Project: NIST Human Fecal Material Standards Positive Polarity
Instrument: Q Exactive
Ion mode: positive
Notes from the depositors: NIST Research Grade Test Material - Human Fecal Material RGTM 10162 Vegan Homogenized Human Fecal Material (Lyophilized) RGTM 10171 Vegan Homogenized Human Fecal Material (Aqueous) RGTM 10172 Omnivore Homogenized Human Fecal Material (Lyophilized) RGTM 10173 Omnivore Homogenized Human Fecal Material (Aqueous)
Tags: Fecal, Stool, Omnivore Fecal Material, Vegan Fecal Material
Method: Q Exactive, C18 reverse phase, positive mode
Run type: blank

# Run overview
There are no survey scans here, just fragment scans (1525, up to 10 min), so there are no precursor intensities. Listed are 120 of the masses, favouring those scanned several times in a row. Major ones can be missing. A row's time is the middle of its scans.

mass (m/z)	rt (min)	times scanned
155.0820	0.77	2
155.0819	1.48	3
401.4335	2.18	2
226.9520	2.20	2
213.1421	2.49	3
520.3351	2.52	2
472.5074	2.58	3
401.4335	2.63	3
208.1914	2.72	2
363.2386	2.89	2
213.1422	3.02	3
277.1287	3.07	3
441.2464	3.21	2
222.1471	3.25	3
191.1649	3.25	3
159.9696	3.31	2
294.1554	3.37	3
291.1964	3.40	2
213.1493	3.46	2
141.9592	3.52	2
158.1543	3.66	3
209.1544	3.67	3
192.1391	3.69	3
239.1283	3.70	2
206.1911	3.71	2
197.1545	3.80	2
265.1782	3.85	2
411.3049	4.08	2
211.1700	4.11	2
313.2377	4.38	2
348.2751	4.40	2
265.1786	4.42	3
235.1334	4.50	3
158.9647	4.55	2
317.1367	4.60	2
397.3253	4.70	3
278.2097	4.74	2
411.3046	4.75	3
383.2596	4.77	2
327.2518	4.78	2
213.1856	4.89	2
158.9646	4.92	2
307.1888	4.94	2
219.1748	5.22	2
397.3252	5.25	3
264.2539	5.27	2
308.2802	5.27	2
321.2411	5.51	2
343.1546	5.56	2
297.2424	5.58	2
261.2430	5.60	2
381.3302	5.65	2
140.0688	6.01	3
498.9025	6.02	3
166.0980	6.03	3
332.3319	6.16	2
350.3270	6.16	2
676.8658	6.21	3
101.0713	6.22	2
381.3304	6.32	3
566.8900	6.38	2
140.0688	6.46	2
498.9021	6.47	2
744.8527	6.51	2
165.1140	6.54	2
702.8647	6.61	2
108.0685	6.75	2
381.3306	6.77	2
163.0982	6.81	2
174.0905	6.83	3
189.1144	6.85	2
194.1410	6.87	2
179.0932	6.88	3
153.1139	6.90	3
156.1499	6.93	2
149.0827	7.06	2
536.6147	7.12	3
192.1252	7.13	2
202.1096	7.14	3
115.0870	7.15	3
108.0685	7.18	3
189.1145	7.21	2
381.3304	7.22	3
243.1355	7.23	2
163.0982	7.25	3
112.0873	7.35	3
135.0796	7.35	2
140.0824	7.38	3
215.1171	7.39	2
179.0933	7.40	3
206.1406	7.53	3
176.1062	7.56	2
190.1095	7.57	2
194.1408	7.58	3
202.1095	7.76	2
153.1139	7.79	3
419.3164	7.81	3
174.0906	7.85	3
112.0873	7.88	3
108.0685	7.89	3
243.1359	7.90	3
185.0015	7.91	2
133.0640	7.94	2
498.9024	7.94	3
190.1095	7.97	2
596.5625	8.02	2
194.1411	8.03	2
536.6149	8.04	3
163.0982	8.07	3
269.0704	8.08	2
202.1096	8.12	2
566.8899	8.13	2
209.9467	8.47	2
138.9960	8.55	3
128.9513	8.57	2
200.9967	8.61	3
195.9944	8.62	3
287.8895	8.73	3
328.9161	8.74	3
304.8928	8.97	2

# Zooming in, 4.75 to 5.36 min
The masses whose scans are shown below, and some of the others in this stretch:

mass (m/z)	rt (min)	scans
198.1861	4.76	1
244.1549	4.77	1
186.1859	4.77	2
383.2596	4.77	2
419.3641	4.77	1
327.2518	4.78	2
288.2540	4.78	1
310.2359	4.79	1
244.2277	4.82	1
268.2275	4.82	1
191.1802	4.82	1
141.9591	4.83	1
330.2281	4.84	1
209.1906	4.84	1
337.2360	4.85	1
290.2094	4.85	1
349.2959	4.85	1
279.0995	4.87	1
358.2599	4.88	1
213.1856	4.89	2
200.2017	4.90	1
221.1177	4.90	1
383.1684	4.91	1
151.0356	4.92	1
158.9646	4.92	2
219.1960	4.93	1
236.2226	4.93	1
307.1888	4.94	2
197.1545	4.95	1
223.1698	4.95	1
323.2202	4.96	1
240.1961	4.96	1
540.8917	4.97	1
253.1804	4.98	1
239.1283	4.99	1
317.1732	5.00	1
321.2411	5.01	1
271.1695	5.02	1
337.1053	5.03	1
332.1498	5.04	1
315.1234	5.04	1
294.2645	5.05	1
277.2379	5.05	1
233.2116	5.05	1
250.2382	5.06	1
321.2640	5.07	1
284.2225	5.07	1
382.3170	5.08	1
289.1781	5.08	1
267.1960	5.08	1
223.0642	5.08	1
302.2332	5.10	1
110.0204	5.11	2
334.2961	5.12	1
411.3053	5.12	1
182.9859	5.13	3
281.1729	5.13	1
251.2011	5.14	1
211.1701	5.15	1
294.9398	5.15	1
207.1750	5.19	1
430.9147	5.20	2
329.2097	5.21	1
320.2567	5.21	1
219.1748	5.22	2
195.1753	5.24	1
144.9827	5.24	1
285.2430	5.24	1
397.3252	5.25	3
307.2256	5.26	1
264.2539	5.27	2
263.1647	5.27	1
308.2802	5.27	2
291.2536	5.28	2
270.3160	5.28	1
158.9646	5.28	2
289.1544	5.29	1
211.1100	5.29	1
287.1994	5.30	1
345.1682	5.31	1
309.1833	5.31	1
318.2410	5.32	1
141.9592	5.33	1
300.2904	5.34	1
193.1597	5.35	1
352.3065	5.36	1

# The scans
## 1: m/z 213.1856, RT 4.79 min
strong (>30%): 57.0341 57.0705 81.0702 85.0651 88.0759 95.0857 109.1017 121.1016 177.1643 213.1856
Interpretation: The ion is C13H25O2+. Confidence 1.00.

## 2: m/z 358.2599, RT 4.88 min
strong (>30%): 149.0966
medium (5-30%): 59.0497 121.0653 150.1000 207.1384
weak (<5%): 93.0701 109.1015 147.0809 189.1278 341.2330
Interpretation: Small ions: 149.0966 C10H13O+, 121.0653 C8H9O+, 59.0497 C3H7O+. Candidate ion formulas, none certain: C19H36NO5+, score 0.61.

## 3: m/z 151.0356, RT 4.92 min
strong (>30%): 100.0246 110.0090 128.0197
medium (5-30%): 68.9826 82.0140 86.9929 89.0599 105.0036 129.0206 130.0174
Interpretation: Reads as magnesium adduct ion (MgC5H7N2O2+). Confidence 0.79.

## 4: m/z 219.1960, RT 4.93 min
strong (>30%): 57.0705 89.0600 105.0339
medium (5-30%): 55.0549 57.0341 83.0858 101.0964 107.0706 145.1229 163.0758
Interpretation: The ion is C12H27O3+. Confidence 1.00.

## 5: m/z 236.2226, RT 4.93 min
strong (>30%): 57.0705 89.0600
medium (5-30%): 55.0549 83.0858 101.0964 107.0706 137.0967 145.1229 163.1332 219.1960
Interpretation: Losses from the precursor: NH3 to 219.1960. [M+NH4]+ of C12H26O3, probably 1-[2-(2-butoxyethoxy)ethoxy]butane, CCCCOCCOCCOCCCC. Confidence 0.76.
Possible structures for C12H26O3 [M+NH4]+ (probability):
  1-[2-(2-butoxyethoxy)ethoxy]butane, CCCCOCCOCCOCCCC: 76%
  other: 24%

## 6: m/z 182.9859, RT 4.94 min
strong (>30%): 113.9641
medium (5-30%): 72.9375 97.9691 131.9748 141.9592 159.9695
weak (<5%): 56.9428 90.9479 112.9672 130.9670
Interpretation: Likely inorganic or metal-containing ion. Confidence 0.80.

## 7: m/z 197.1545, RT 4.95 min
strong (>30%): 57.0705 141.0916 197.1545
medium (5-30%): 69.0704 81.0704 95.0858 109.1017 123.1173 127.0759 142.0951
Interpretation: The ion is C12H21O2+. Confidence 1.00.

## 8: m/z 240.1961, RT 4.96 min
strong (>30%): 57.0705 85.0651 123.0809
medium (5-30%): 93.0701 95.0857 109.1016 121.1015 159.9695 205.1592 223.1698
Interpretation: C14H26NO2+; most likely C14H22O2 as [M+NH4]+. No structure assigned. Confidence 0.97.

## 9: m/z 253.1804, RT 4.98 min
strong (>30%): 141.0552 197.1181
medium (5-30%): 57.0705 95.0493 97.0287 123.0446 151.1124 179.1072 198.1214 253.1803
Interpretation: C15H25O3+; most likely C15H24O3 as [M+H]+. No structure assigned. Confidence 0.92.
Possible structures for C15H24O3 [M+H]+ (probability):
  5,7-ditert-butyl-8-oxabicyclo[3.2.1]octane-3,6-dione, CC(C)(C)C1C(=O)C2(C(C)(C)C)CC(=O)CC1O2: 9%
  CC(C)(C)CC(=O)C=CC=CC(=O)OC(C)(C)C (in silico): 4%
  other: 87%

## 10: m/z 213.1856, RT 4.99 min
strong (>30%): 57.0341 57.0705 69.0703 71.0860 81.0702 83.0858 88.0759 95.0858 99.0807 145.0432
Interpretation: Small ions: 95.0858 C7H11+, 81.0702 C6H9+, 71.0860 C5H11+, 57.0705 C4H9+, 57.0341 C3H5O+.

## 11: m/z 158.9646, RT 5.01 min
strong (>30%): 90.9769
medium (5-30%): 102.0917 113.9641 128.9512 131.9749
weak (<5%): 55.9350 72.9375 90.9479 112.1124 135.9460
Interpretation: Likely salt cluster ion. Confidence 0.80.

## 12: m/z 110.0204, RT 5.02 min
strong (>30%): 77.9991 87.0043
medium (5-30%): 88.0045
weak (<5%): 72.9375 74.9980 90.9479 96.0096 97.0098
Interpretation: Likely inorganic or metal-containing ion. This scan alone may not settle the call. Confidence 0.89.

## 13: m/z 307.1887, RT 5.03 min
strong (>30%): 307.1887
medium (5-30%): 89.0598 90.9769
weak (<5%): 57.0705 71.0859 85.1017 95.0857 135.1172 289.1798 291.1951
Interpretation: Small ions: 135.1172 C10H15+, 95.0857 C7H11+, 89.0598 C4H9O2+, 71.0859 C5H11+, 57.0705 C4H9+. Commonly read as 89.0598 (polyethylene glycol unit), though other structures fit.

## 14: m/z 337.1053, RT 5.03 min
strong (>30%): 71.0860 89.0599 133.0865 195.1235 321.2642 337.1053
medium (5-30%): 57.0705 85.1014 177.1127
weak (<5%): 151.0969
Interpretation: [M+Na]+ of C18H18O5: Diethylene glycol dibenzoate, O=C(OCCOCCOC(=O)c1ccccc1)c1ccccc1. Another ion of the same compound would help confirm this. Confidence 0.90.

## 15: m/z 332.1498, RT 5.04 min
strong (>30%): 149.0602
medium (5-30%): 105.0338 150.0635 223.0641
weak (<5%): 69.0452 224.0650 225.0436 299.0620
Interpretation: Elutes with scan 14, and together they fit one molecule, C18H18O5, as [M+Na]+ there and [M+NH4]+ here. [M+NH4]+ of C18H18O5: Diethylene glycol dibenzoate, O=C(OCCOCCOC(=O)c1ccccc1)c1ccccc1. Confidence 0.96.
Possible structures for C18H18O5 [M+NH4]+ (probability):
  Diethylene glycol dibenzoate, O=C(OCCOCCOC(=O)c1ccccc1)c1ccccc1: 96%
  other: 4%

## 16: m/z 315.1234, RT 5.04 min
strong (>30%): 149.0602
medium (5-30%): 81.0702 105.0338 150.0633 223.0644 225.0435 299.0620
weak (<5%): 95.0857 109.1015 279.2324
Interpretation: Appears at about the same time as scan 14, and together they fit one molecule, C18H18O5, as [M+Na]+ there and [M+H]+ here. [M+H]+ of C18H18O5, probably Diethylene glycol dibenzoate, O=C(OCCOCCOC(=O)c1ccccc1)c1ccccc1. Confidence 0.75.
Possible structures for C18H18O5 [M+H]+ (probability):
  Diethylene glycol dibenzoate, O=C(OCCOCCOC(=O)c1ccccc1)c1ccccc1: 75%
  other: 25%

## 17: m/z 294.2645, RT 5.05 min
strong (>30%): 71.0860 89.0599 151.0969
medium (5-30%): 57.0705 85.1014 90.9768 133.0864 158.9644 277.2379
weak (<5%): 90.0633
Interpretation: C15H36NO4+; most likely C15H32O4 as [M+NH4]+. No structure assigned. Confidence 0.99. Likely class: Organooxygen compounds.
Possible structures for C15H32O4 [M+NH4]+ (probability):
  2-[2-(2-nonoxyethoxy)ethoxy]ethanol, CCCCCCCCCOCCOCCOCCO: 49%
  2-[2-[2-(7-methyloctoxy)ethoxy]ethoxy]ethanol, CC(C)CCCCCCOCCOCCOCCO: 4%
  2-[2-[2-(6-methyloctoxy)ethoxy]ethoxy]ethanol, CCC(C)CCCCCOCCOCCOCCO: 4%
  other: 43%

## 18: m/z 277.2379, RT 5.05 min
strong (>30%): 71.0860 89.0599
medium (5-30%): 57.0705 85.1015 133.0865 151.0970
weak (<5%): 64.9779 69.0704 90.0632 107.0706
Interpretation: Appears at about the same time as scan 17, and the two masses fit one molecule, C15H32O4, as [M+NH4]+ there and [M+H]+ here. Tentatively 2-[2-(2-nonoxyethoxy)ethoxy]ethanol, CCCCCCCCCOCCOCCOCCO (C15H32O4, [M+H]+). Confidence 0.64.
Possible structures for C15H32O4 [M+H]+ (probability):
  2-[2-(2-nonoxyethoxy)ethoxy]ethanol, CCCCCCCCCOCCOCCOCCO: 64%
  other: 36%

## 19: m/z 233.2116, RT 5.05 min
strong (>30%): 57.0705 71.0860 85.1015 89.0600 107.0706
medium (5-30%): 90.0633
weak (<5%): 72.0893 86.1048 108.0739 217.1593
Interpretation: Tentatively 2-(2-nonoxyethoxy)ethanol, CCCCCCCCCOCCOCCO (C13H28O3, [M+H]+). Confidence 0.57.
Possible structures for C13H28O3 [M+H]+ (probability):
  2-(2-nonoxyethoxy)ethanol, CCCCCCCCCOCCOCCO: 57%
  2-[2-(7-methyloctoxy)ethoxy]ethanol, CC(C)CCCCCCOCCOCCO: 4%
  other: 39%

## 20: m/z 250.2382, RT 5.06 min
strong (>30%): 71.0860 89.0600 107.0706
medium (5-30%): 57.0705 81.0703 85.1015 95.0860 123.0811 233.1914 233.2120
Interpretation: Elutes with scan 19, and together they fit one molecule, C13H28O3, as [M+H]+ there and [M+NH4]+ here. So this ion is probably C13H32NO3+.
Possible structures for C13H28O3 [M+NH4]+ (probability):
  2-(2-nonoxyethoxy)ethanol, CCCCCCCCCOCCOCCO: 41%
  2-[2-(7-methyloctoxy)ethoxy]ethanol, CC(C)CCCCCCOCCOCCO: 9%
  2-[2-(6-methyloctoxy)ethoxy]ethanol, CCC(C)CCCCCOCCOCCO: 4%
  other: 46%

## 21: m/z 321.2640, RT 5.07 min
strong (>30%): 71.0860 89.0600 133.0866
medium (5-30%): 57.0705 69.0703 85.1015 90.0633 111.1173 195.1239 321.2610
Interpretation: C17H37O5+; most likely C17H36O5 as [M+H]+. No structure assigned. Confidence 0.96. Likely class: Organooxygen compounds.

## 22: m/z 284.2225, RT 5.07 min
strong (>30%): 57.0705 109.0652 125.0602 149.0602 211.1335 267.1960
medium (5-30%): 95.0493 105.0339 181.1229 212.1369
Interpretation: The ion is C16H30NO3+. Confidence 1.00.

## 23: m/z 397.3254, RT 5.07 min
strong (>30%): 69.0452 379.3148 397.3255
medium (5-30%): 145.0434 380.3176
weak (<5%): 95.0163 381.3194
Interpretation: Losses from the precursor: H2O to 379.3148. Small ions: 69.0452 C3H5N2+. Candidate ion formulas, none certain: C23H45N2OS+, score 0.46.

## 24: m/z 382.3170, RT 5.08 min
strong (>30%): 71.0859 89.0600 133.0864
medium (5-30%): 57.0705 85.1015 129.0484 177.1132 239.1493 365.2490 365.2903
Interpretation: Losses from the precursor: NH3 to 365.2903. Tentatively 3,6,9,12,15-Pentaoxatetracosan-1-ol, CCCCCCCCCOCCOCCOCCOCCOCCO or a related isomer (C19H40O6, [M+NH4]+). Confidence 0.51.
Possible structures for C19H40O6 [M+NH4]+ (probability):
  3,6,9,12,15-Pentaoxatetracosan-1-ol, CCCCCCCCCOCCOCCOCCOCCOCCO: 37%
  CCC(C)CCCCCOCCOCCOCCOCCOCCO: 7%
  CCCCCCC(C)COCCOCCOCCOCCOCCO: 7%
  CCCC(C)CCCCOCCOCCOCCOCCOCCO: 5%
  CCCCCC(C)CCOCCOCCOCCOCCOCCO: 5%
  other: 39%

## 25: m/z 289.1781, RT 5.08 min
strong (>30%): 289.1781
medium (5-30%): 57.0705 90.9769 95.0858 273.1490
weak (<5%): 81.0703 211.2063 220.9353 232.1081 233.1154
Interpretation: Losses from the precursor: C4H8 to 233.1154. C16H26NaO3+; most likely C16H26O3 as [M+Na]+. No structure assigned. Another ion of the same compound would help confirm this. Confidence 0.87.

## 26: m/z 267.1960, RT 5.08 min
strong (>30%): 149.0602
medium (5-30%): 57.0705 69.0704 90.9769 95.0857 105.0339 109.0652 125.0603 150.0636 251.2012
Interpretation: Comes out with scan 25, and together they fit one molecule, C16H26O3, as [M+Na]+ there and [M+H]+ here. That would make the ion C16H27O3+.

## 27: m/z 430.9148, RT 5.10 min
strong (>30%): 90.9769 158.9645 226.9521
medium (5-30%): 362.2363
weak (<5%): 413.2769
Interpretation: Likely salt cluster ion. Confidence 0.84.

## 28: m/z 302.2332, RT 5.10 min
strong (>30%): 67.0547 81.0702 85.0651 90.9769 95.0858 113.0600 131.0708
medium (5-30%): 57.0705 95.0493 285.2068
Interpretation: The ion is C16H32NO4+. Another ion of the same compound would help confirm this. Confidence 0.96.

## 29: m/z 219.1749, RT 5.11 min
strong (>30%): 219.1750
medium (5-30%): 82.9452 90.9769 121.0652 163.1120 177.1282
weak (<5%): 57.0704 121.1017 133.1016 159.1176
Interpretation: Losses from the precursor: C3H6 to 177.1282, C4H8 to 163.1120. Best ion formula, uncertain: C15H23O+.

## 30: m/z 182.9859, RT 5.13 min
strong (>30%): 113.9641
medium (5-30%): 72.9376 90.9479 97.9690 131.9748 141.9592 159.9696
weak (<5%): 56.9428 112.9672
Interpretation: Likely inorganic or metal-containing ion. Confidence 0.80.

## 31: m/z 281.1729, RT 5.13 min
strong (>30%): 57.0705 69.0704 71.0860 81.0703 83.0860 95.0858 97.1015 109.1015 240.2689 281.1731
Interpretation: Best ion formula, uncertain: C14H26NaO4+. Confidence 0.76.

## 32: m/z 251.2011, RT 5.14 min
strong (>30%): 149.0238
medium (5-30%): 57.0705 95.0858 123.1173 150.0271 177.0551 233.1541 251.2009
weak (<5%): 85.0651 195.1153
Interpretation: Best ion formula, uncertain: C16H27O2+. Much of the strong signal is not assigned to this ion.

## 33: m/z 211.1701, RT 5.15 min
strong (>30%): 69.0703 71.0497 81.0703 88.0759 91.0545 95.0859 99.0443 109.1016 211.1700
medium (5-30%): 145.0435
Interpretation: Small ions: 109.1016 C8H13+, 99.0443 C5H7O2+, 95.0859 C7H11+, 81.0703 C6H9+, 69.0703 C5H9+.

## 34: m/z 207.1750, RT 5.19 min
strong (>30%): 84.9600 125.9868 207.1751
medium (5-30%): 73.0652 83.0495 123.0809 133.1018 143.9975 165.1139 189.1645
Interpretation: The ion is C14H23O+. Much of the strong signal is not assigned to this ion.

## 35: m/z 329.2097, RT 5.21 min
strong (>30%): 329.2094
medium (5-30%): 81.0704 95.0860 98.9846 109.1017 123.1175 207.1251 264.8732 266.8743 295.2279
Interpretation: The ion is C16H34KO4+. Another ion of the same compound would help confirm this.

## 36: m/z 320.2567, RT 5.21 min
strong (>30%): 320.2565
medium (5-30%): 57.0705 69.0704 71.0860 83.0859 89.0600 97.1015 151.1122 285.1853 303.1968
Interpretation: Small ions: 97.1015 C7H13+, 89.0600 C4H9O2+, 83.0859 C6H11+, 71.0860 C5H11+, 57.0705 C4H9+. Commonly read as 89.0600 (polyethylene glycol unit), though other structures fit.

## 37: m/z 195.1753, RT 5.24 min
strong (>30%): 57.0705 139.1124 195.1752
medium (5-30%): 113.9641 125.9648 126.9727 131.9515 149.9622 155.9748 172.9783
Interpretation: Losses from the precursor: C4H8 to 139.1124. C13H23O+; most likely C13H22O as [M+H]+. No structure assigned. Confidence 0.88.

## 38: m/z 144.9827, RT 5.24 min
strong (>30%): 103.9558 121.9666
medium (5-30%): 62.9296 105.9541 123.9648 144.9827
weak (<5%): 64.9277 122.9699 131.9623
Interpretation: Likely inorganic or metal-containing ion. Confidence 0.80.

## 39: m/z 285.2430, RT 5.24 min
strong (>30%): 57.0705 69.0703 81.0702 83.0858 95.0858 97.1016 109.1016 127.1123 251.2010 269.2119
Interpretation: The ion is C17H33O3+. Confidence 1.00.

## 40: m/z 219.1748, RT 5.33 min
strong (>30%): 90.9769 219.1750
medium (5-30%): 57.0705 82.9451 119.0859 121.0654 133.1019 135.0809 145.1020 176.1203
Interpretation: C15H23O+; most likely C15H22O as [M+H]+. No structure assigned. Confidence 0.91.

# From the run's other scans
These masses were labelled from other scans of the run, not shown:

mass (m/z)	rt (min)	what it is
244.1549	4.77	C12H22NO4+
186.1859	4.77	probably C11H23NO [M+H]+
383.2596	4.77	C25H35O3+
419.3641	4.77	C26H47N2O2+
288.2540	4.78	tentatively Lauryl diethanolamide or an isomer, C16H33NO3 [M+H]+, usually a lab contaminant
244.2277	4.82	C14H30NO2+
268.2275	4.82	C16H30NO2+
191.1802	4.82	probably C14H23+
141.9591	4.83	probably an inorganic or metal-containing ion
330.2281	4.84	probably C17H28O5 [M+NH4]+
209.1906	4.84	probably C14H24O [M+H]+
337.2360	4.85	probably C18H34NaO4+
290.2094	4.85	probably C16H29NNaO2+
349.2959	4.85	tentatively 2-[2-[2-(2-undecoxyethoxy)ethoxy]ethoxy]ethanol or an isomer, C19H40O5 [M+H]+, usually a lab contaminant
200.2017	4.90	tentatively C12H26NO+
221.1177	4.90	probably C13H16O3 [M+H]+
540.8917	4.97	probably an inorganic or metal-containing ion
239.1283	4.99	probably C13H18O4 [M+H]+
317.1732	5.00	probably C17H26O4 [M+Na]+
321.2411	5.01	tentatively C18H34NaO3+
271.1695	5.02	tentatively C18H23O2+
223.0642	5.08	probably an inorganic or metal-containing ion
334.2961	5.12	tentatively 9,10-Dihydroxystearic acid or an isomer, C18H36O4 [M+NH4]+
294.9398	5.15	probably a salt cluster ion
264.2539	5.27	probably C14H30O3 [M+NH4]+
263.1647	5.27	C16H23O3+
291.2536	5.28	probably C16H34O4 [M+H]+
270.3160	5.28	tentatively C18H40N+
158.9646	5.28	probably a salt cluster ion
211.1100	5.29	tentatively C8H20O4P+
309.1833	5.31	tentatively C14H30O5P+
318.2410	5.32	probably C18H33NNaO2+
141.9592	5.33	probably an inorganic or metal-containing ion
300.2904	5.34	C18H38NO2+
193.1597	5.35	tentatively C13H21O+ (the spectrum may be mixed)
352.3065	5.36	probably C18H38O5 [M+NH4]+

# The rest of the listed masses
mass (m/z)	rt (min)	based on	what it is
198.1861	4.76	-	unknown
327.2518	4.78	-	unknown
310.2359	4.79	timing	probably [M+Na]+ of the molecule that gives 288.2540 (tentatively Lauryl diethanolamide or an isomer), usually a lab contaminant
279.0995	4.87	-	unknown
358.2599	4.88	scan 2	unknown
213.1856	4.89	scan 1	C13H25O2+
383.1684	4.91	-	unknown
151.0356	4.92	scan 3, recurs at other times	probably a magnesium adduct ion (perhaps background, or a peak's tail)
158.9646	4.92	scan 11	probably a salt cluster ion
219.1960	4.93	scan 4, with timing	probably [M+H]+ of the molecule that gives 236.2226 (likely 1-[2-(2-butoxyethoxy)ethoxy]butane), usually a lab contaminant
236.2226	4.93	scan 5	likely 1-[2-(2-butoxyethoxy)ethoxy]butane, C12H26O3 [M+NH4]+, usually a lab contaminant
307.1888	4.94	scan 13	unknown
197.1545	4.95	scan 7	C12H21O2+
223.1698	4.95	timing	probably [M+H]+ of the molecule that gives 240.1961 (C14H22O2)
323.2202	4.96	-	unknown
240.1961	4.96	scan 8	probably C14H22O2 [M+NH4]+
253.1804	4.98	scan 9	probably C15H24O3 [M+H]+
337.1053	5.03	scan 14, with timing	probably [M+Na]+ of the molecule that gives 315.1234 (likely Diethylene glycol dibenzoate), usually a lab contaminant
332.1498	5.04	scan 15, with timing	probably [M+NH4]+ of the molecule that gives 315.1234 (likely Diethylene glycol dibenzoate), usually a lab contaminant
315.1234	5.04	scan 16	likely Diethylene glycol dibenzoate, C18H18O5 [M+H]+, usually a lab contaminant
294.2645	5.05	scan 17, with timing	probably [M+NH4]+ of the molecule that gives 277.2379 (tentatively 2-[2-(2-nonoxyethoxy)ethoxy]ethanol), usually a lab contaminant
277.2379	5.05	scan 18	tentatively 2-[2-(2-nonoxyethoxy)ethoxy]ethanol, C15H32O4 [M+H]+, usually a lab contaminant
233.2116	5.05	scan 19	tentatively 2-(2-nonoxyethoxy)ethanol, C13H28O3 [M+H]+, usually a lab contaminant
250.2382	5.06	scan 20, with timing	probably [M+NH4]+ of the molecule that gives 233.2116 (tentatively 2-(2-nonoxyethoxy)ethanol), usually a lab contaminant
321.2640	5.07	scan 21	probably C17H36O5 [M+H]+
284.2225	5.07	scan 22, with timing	probably [M+NH4]+ of the molecule that gives 267.1960 (C16H26O3)
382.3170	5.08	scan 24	tentatively 3,6,9,12,15-Pentaoxatetracosan-1-ol or an isomer, C19H40O6 [M+NH4]+, usually a lab contaminant
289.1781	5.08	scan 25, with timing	probably [M+Na]+ of the molecule that gives 267.1960 (C16H26O3)
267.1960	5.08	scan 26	probably C16H26O3 [M+H]+ (the spectrum may be mixed)
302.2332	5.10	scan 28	probably C16H32NO4+
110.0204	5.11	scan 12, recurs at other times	probably an inorganic or metal-containing ion (perhaps background, or a peak's tail)
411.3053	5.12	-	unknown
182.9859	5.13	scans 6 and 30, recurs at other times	probably an inorganic or metal-containing ion (perhaps background, or a peak's tail)
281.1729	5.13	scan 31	tentatively C14H26NaO4+
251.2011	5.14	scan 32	tentatively C16H27O2+ (the spectrum may be mixed)
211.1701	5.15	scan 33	unknown
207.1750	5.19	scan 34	probably C14H23O+ (the spectrum may be mixed)
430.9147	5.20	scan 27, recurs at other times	probably a salt cluster ion (perhaps background, or a peak's tail)
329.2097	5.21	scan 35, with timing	probably [M+K]+ of the molecule that gives 291.2536 (C16H34O4)
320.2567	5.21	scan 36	unknown
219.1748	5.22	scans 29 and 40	probably C15H22O [M+H]+
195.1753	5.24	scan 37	probably C13H22O [M+H]+
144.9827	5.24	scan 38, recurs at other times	probably an inorganic or metal-containing ion (perhaps background, or a peak's tail)
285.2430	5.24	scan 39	C17H33O3+
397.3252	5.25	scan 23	unknown
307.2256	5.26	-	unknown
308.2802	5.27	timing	probably [M+NH4]+ of the molecule that gives 291.2536 (C16H34O4)
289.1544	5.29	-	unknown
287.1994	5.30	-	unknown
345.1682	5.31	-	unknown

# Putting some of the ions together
- At 4.78 min, 2 masses probably come from one molecule, tentatively Lauryl diethanolamide or an isomer (C16H33NO3), usually a lab contaminant: 288.2540 [M+H]+ and 310.2359 [M+Na]+.
- At 4.93 min, 2 masses probably come from one molecule, likely 1-[2-(2-butoxyethoxy)ethoxy]butane (C12H26O3), usually a lab contaminant: 236.2226 [M+NH4]+ and 219.1960 [M+H]+.
- At 4.96 min, 2 masses probably come from one molecule, C14H22O2: 240.1961 [M+NH4]+ and 223.1698 [M+H]+.
- At 5.04 min, 3 masses probably come from one molecule, likely Diethylene glycol dibenzoate (C18H18O5), usually a lab contaminant: 315.1234 [M+H]+, 337.1053 [M+Na]+ and 332.1498 [M+NH4]+.
- At 5.05 min, 2 masses probably come from one molecule, tentatively 2-[2-(2-nonoxyethoxy)ethoxy]ethanol (C15H32O4), usually a lab contaminant: 277.2379 [M+H]+ and 294.2645 [M+NH4]+.
- At 5.05 min, 2 masses probably come from one molecule, tentatively 2-(2-nonoxyethoxy)ethanol (C13H28O3), usually a lab contaminant: 233.2116 [M+H]+ and 250.2382 [M+NH4]+.
- At 5.08 min, 3 masses probably come from one molecule, C16H26O3: 267.1960 [M+H]+, 289.1781 [M+Na]+ and 284.2225 [M+NH4]+.
- At 5.28 min, 3 masses probably come from one molecule, C16H34O4: 291.2536 [M+H]+, 308.2802 [M+NH4]+ and 329.2097 [M+K]+.